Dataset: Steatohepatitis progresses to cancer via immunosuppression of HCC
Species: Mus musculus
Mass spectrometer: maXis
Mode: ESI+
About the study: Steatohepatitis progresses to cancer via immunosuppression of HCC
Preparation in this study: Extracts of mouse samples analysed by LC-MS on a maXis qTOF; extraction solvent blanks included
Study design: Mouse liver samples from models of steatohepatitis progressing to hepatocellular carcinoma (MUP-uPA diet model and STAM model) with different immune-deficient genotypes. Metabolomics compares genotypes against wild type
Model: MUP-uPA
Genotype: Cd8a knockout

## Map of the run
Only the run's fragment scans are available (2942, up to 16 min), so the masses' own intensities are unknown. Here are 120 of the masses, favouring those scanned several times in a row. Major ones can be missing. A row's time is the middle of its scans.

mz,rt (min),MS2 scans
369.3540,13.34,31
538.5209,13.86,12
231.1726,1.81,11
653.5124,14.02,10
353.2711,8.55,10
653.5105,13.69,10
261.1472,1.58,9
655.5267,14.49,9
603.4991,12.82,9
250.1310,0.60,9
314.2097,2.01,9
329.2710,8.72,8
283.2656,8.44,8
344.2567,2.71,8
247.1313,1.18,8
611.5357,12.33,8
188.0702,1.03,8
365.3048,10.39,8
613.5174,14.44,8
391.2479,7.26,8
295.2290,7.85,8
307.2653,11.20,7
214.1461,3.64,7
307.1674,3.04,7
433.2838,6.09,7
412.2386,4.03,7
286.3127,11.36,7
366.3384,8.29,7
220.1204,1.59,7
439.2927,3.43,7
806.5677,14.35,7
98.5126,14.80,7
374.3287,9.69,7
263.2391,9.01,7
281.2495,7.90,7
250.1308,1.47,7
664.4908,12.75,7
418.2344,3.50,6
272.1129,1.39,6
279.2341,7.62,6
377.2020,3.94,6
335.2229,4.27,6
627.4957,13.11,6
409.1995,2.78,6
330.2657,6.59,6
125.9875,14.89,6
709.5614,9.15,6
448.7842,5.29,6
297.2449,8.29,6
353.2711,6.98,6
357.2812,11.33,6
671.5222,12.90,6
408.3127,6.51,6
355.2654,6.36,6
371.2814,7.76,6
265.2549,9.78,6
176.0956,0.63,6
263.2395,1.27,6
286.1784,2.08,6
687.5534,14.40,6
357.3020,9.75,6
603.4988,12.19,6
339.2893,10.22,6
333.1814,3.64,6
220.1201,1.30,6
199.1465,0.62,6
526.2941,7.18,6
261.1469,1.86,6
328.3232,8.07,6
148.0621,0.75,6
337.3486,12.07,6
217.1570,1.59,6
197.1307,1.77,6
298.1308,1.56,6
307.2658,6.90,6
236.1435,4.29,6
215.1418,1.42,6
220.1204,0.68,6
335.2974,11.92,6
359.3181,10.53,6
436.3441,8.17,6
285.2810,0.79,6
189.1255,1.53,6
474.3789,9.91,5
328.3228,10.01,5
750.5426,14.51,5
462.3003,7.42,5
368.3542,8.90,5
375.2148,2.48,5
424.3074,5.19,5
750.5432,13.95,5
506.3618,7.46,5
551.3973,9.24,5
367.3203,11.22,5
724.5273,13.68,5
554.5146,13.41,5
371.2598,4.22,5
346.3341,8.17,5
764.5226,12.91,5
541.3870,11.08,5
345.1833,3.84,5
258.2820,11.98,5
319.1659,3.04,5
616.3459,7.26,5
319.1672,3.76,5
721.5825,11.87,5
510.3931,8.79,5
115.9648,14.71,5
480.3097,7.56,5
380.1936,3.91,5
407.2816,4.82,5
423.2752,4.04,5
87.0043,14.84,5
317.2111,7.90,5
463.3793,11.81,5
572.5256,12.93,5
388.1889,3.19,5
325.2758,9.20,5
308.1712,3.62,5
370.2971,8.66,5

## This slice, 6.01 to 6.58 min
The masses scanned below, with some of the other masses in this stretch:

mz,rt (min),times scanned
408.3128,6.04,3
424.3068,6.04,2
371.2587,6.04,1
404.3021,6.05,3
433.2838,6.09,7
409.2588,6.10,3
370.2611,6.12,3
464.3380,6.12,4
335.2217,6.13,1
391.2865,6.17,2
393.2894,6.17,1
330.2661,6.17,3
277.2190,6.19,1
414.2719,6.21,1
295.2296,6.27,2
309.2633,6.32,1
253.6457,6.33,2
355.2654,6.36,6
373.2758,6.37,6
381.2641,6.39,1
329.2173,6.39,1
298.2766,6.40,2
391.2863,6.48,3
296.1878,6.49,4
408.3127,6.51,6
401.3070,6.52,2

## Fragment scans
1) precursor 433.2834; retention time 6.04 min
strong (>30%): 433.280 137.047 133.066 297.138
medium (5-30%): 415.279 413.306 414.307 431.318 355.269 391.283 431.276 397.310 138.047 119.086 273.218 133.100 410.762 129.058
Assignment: Losses from the precursor: HCl to 397.310. Formula: undetermined. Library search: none.

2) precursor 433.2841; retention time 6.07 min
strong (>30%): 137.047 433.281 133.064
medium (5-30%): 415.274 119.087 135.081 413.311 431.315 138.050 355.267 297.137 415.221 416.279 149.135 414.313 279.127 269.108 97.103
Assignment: Losses from the precursor: H2O to 415.274. Fragments with one fitting formula: 149.135 C11H17+, 97.103 C7H13+. Formula: undetermined. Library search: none.

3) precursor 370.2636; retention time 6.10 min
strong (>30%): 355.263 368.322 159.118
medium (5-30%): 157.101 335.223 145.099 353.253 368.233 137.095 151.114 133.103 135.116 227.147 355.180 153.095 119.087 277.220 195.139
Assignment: Ion formula probably C20H36NO5+. This scan alone may not settle the call.

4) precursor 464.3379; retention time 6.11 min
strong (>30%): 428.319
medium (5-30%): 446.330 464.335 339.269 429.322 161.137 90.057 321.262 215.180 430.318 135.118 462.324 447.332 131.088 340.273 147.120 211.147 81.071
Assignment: Likely formula C27H45NO5 ([M+H]+, ion C27H46NO5+). Estimated probability 0.96. Likely class: Steroids and steroid derivatives.
Peak formulas, by exact mass: 81.071 C6H9+; 90.057 C3H8NO2+; 131.088 C10H11+; 135.118 C10H15+; 211.147 C16H19+; 215.180 C16H23+; 339.269 C24H35O+; 428.319 C27H42NO3+ (loss of 2 H2O); 446.330 C27H44NO4+ (loss of H2O); 464.335 C27H46NO5+ precursor

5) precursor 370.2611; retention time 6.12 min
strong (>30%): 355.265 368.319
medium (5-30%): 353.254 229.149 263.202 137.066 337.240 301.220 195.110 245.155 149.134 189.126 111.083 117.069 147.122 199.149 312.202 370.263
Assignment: Ion formula probably C20H36NO5+. Some main peaks are unassigned, so the spectrum may be mixed.

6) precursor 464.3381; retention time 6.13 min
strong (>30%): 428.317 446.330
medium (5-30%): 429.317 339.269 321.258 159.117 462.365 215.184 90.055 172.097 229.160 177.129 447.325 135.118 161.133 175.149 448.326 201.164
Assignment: [M+H]+ of C27H45NO5; probably Ala-DCA, CC(NC(=O)CCC(C)C1CCC2C3CCC4CC(O)CCC4(C)C3CC(O)C12C)C(=O)O or a near isomer. Estimated probability 0.71. Likely class: Steroids and steroid derivatives.
Candidates for C27H45NO5 [M+H]+, with the chance of each: Ala-DCA, CC(NC(=O)CCC(C)C1CCC2C3CCC4CC(O)CCC4(C)C3CC(O)C12C)C(=O)O 0.16; CC(CCC(=O)N(C)CC(=O)O)C1CCC2C3CCC4CC(O)CCC4(C)C3CC(O)C12C 0.10; not listed 0.74
Peak formulas, by exact mass: 90.055 C3H8NO2+; 135.118 C10H15+; 159.117 C12H15+; 161.133 C12H17+; 172.097 C8H14NO3+; 175.149 C13H19+; 177.129 C12H17O+; 201.164 C15H21+; 229.160 C16H21O+; 321.258 C24H33+; 339.269 C24H35O+; 428.317 C27H42NO3+ (loss of 2 H2O); 446.330 C27H44NO4+ (loss of H2O)

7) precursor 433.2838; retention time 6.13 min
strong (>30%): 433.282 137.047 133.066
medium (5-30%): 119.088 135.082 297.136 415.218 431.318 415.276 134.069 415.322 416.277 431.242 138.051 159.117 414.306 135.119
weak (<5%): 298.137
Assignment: Fragments with one fitting formula: 135.119 C10H15+. Ranked ion formulas (unconfirmed): C23H37N4O4+ 0.09. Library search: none.

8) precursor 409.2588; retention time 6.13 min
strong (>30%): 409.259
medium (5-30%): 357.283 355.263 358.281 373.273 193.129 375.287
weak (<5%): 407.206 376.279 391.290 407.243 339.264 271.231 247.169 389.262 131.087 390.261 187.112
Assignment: Ion formula probably C23H37O6+. Another ion of the same compound would help confirm this.

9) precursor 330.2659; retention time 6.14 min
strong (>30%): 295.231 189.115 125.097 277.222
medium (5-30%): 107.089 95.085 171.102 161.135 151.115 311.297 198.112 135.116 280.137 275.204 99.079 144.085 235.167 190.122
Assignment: Ion formula probably C18H36NO4+.

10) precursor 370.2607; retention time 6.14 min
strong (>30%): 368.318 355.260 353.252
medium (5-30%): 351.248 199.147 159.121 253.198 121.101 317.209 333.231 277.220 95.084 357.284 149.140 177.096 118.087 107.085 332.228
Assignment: Ion formula probably C20H36NO5+. This scan alone may not settle the call. Some main peaks are unassigned, so the spectrum may be mixed.

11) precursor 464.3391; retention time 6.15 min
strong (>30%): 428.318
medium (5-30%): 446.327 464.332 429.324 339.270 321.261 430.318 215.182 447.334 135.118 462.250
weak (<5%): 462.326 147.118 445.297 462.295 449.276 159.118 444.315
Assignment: Composition C27H46NO5+; not identified further. Estimated probability 0.97. Likely class: Steroids and steroid derivatives. This scan alone may not settle the call.
Peak formulas, by exact mass: 135.118 C10H15+; 147.118 C11H15+; 215.182 C16H23+; 321.261 C24H33+; 339.270 C24H35O+; 428.318 C27H42NO3+ (loss of 2 H2O); 446.327 C27H44NO4+ (loss of H2O)

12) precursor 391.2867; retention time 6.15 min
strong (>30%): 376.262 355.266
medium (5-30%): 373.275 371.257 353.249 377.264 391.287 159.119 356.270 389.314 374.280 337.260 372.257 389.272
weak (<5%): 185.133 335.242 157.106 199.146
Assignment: Composition C24H39O4+; not identified further. Estimated probability 0.92. Likely class: Steroids and steroid derivatives.
Peak formulas, by exact mass: 159.119 C12H15+; 185.133 C14H17+; 355.266 C24H35O2+ (loss of 2 H2O); 373.275 C24H37O3+ (loss of H2O); 391.287 C24H39O4+ precursor

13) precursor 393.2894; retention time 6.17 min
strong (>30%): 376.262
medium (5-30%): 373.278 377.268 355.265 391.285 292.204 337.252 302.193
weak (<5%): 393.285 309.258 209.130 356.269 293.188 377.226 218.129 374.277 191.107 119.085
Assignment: Losses from the precursor: NH3 to 376.262. Ranked ion formulas (unconfirmed): C21H37N4O3+ 0.80. If right, neutral C21H36N4O3, [M+H]+. If C21H37N4O3+: assigned product ions: 376.262 C21H34N3O3+, 337.252 C19H33N2O3+, 309.258 C18H33N2O2+, 293.188 C16H25N2O3+, 292.204 C16H26N3O2+, 209.130 C11H17N2O2+. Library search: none.

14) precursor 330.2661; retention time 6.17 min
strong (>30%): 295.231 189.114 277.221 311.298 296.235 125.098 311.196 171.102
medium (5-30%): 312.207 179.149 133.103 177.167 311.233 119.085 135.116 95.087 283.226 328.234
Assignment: Ion formula probably C18H36NO4+.

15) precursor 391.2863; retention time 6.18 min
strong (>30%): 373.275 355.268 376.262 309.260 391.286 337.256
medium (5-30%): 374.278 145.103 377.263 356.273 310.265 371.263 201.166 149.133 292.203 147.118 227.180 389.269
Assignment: Composition C24H39O4+; not identified further. Estimated probability 1.00. Likely class: Steroids and steroid derivatives.
Peak formulas, by exact mass: 145.103 C11H13+; 147.118 C11H15+; 149.133 C11H17+; 201.166 C15H21+ (loss of C9H18O4); 227.180 C17H23+ (loss of C7H16O4); 309.260 C23H33+; 337.256 C24H33O+ (loss of 3 H2O); 355.268 C24H35O2+ (loss of 2 H2O); 373.275 C24H37O3+ (loss of H2O); 391.286 C24H39O4+ precursor

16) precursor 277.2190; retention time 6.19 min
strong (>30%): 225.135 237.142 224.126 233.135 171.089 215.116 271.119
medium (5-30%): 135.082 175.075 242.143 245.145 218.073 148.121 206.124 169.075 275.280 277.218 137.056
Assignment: Ion formula probably C18H29O2+. This spectrum alone may not be enough to confirm it. Some main peaks are unassigned, so the spectrum may be mixed.

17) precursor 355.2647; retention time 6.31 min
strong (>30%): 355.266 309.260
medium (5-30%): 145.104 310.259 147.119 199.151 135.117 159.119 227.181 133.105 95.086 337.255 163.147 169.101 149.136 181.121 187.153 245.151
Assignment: Composition C24H35O2+; not identified further. Estimated probability 1.00. Likely class: Steroids and steroid derivatives.
Peak formulas, by exact mass: 95.086 C7H11+; 135.117 C10H15+; 147.119 C11H15+; 159.119 C12H15+ (loss of C12H20O2); 163.147 C12H19+ (loss of C12H16O2); 169.101 C13H13+ (loss of C11H22O2); 199.151 C15H19+ (loss of C9H16O2); 227.181 C17H23+ (loss of C7H12O2); 309.260 C23H33+ (loss of CH2O2); 337.255 C24H33O+ (loss of H2O); 355.266 C24H35O2+ precursor

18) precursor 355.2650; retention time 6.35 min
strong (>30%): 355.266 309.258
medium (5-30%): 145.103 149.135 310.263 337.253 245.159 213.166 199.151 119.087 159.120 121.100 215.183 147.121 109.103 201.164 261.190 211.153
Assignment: Composition C24H35O2+; not identified further. Estimated probability 1.00. Likely class: Steroids and steroid derivatives.
Peak formulas, by exact mass: 109.103 C8H13+; 119.087 C9H11+; 121.100 C9H13+; 145.103 C11H13+; 149.135 C11H17+; 199.151 C15H19+ (loss of C9H16O2); 201.164 C15H21+ (loss of C9H14O2); 213.166 C16H21+ (loss of C8H14O2); 215.183 C16H23+ (loss of C8H12O2); 309.258 C23H33+ (loss of CH2O2); 337.253 C24H33O+ (loss of H2O); 355.266 C24H35O2+ precursor

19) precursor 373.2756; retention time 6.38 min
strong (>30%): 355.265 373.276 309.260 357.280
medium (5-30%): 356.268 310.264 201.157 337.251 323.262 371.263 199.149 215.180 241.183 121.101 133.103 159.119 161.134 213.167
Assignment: Composition C24H37O3+; not identified further. Estimated probability 0.99. Likely class: Steroids and steroid derivatives.
Peak formulas, by exact mass: 121.101 C9H13+; 133.103 C10H13+; 159.119 C12H15+; 161.134 C12H17+; 199.149 C15H19+ (loss of C9H18O3); 213.167 C16H21+ (loss of C8H16O3); 215.180 C16H23+ (loss of C8H14O3); 241.183 C14H25O3+ (loss of C10H12); 309.260 C23H33+ (loss of CH2O2 + H2O); 323.262 C20H35O3+ (loss of C4H2); 337.251 C24H33O+ (loss of 2 H2O); 355.265 C24H35O2+ (loss of H2O); 373.276 C24H37O3+ precursor

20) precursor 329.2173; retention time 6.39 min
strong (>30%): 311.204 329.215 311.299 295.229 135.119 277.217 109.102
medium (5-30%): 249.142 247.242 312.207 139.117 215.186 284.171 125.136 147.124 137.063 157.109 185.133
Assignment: Losses from the precursor: H2S to 295.229. Fragments with one fitting formula: 147.124 C5H15N4O+, 135.119 C10H15+. Formula: undetermined. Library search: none.

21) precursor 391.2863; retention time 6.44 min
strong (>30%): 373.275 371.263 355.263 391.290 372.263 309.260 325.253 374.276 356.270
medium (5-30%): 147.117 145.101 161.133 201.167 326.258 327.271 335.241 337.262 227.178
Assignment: Composition C24H39O4+; not identified further. Estimated probability 1.00. Likely class: Steroids and steroid derivatives.
Peak formulas, by exact mass: 145.101 C11H13+; 147.117 C11H15+; 161.133 C12H17+; 227.178 C17H23+ (loss of C7H16O4); 309.260 C23H33+; 325.253 C23H33O+; 327.271 C23H35O+ (loss of CH2O2 + H2O); 355.263 C24H35O2+ (loss of 2 H2O); 373.275 C24H37O3+ (loss of H2O); 391.290 C24H39O4+ precursor

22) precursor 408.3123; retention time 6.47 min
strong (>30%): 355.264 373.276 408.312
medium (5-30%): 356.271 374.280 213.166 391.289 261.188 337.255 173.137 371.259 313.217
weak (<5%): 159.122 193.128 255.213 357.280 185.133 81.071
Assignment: Likely formula C24H38O4 ([M+NH4]+, ion C24H42NO4+). Estimated probability 1.00. Likely class: Steroids and steroid derivatives.
Peak formulas, by exact mass: 81.071 C6H9+; 185.133 C14H17+; 213.166 C16H21+; 261.188 C17H25O2+ (loss of C7H17NO2); 313.217 C21H29O2+; 337.255 C24H33O+; 355.264 C24H35O2+ (loss of 2 H2O + NH3); 373.276 C24H37O3+ (loss of H2O + NH3); 391.289 C24H39O4+ (loss of NH3); 408.312 C24H42NO4+ precursor

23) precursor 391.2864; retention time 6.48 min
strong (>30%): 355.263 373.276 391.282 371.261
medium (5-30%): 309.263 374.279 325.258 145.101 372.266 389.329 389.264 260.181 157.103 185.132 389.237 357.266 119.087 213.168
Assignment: Comes out with scan 22, and together they fit one molecule, C24H38O4, as [M+NH4]+ there and [M+H]+ here. The ion is then C24H39O4+.
Peak formulas, by exact mass: 119.087 C9H11+; 145.101 C11H13+; 157.103 C12H13+; 185.132 C14H17+; 309.263 C23H33+; 325.258 C23H33O+; 355.263 C24H35O2+ (loss of 2 H2O); 373.276 C24H37O3+ (loss of H2O)

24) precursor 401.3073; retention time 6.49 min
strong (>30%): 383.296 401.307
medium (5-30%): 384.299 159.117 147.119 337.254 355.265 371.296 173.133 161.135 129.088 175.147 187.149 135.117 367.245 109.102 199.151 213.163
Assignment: Composition C26H41O3+; not identified further. Estimated probability 1.00. Likely class: Steroids and steroid derivatives.
Peak formulas, by exact mass: 109.102 C8H13+; 135.117 C10H15+; 147.119 C11H15+; 159.117 C12H15+; 161.135 C12H17+; 173.133 C13H17+; 175.147 C13H19+; 187.149 C14H19+; 199.151 C15H19+; 213.163 C16H21+ (loss of C10H20O3); 337.254 C24H33O+; 355.265 C24H35O2+ (loss of C2H6O); 371.296 C25H39O2+ (loss of CH2O); 383.296 C26H39O2+ (loss of H2O); 401.307 C26H41O3+ precursor

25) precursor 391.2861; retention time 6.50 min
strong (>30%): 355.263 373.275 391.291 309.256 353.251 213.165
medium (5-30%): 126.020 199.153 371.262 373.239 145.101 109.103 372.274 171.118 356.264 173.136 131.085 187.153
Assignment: Appears at about the same time as scan 22, and the two masses fit one molecule, C24H38O4, as [M+NH4]+ there and [M+H]+ here. That would make the ion C24H39O4+.
Peak formulas, by exact mass: 109.103 C8H13+; 131.085 C10H11+; 145.101 C11H13+; 171.118 C13H15+; 213.165 C16H21+ (loss of C8H18O4); 309.256 C23H33+; 355.263 C24H35O2+ (loss of 2 H2O); 373.275 C24H37O3+ (loss of H2O); 391.291 C24H39O4+ precursor

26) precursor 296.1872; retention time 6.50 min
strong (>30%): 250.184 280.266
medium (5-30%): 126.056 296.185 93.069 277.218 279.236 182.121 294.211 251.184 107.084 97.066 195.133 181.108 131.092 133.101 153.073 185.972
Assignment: Likely formula C16H25NO4 ([M+H]+, ion C16H26NO4+). Estimated probability 0.81.
Peak formulas, by exact mass: 93.069 C7H9+; 97.066 C6H9O+ (loss of C10H17NO3); 126.056 C6H8NO2+ (loss of C10H18O2); 133.101 C10H13+ (loss of C6H13NO4); 250.184 C15H24NO2+ (loss of CH2O2); 296.185 C16H26NO4+ precursor

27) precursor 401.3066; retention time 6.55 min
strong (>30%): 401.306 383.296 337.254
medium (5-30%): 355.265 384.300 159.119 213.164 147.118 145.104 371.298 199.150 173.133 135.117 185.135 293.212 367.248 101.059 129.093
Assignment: Composition C26H41O3+; not identified further. Estimated probability 1.00. Likely class: Steroids and steroid derivatives.
Peak formulas, by exact mass: 101.059 C5H9O2+; 129.093 C7H13O2+; 135.117 C10H15+; 145.104 C11H13+; 147.118 C11H15+; 159.119 C12H15+; 173.133 C13H17+; 185.135 C14H17+; 199.150 C15H19+; 213.164 C16H21+ (loss of C10H20O3); 293.212 C18H29O3+ (loss of C8H12); 337.254 C24H33O+; 355.265 C24H35O2+ (loss of C2H6O); 371.298 C25H39O2+ (loss of CH2O); 383.296 C26H39O2+ (loss of H2O); 401.306 C26H41O3+ precursor

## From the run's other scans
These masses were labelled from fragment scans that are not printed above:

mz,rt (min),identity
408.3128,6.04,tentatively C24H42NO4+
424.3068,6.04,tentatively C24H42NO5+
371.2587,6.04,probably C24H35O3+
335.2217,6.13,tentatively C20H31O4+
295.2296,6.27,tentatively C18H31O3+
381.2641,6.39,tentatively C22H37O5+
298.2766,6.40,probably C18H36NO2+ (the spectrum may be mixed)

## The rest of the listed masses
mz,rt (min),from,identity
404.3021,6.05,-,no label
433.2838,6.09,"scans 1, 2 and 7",no label
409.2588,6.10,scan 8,tentatively C23H37O6+
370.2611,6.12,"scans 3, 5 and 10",tentatively C20H36NO5+
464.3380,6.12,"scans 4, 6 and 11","likely Ala-DCA or an isomer, C27H45NO5 [M+H]+"
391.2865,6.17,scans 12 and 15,C24H39O4+
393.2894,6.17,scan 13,no label
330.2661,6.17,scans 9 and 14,tentatively C18H36NO4+
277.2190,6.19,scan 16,tentatively C18H29O2+ (the spectrum may be mixed)
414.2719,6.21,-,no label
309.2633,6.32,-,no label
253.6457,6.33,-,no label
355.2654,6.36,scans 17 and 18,C24H35O2+
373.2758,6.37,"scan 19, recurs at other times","C24H37O3+ (perhaps background, or a peak's tail)"
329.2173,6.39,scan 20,no label
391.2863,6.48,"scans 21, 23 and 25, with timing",probably [M+H]+ of the molecule that gives 408.3127 (C24H38O4)
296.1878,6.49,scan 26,probably C16H25NO4 [M+H]+
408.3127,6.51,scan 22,probably C24H38O4 [M+NH4]+
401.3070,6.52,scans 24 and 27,C26H41O3+

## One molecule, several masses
- At 6.51 min, 2 masses probably come from one molecule, C24H38O4: 408.3127 [M+NH4]+ and 391.2863 [M+H]+.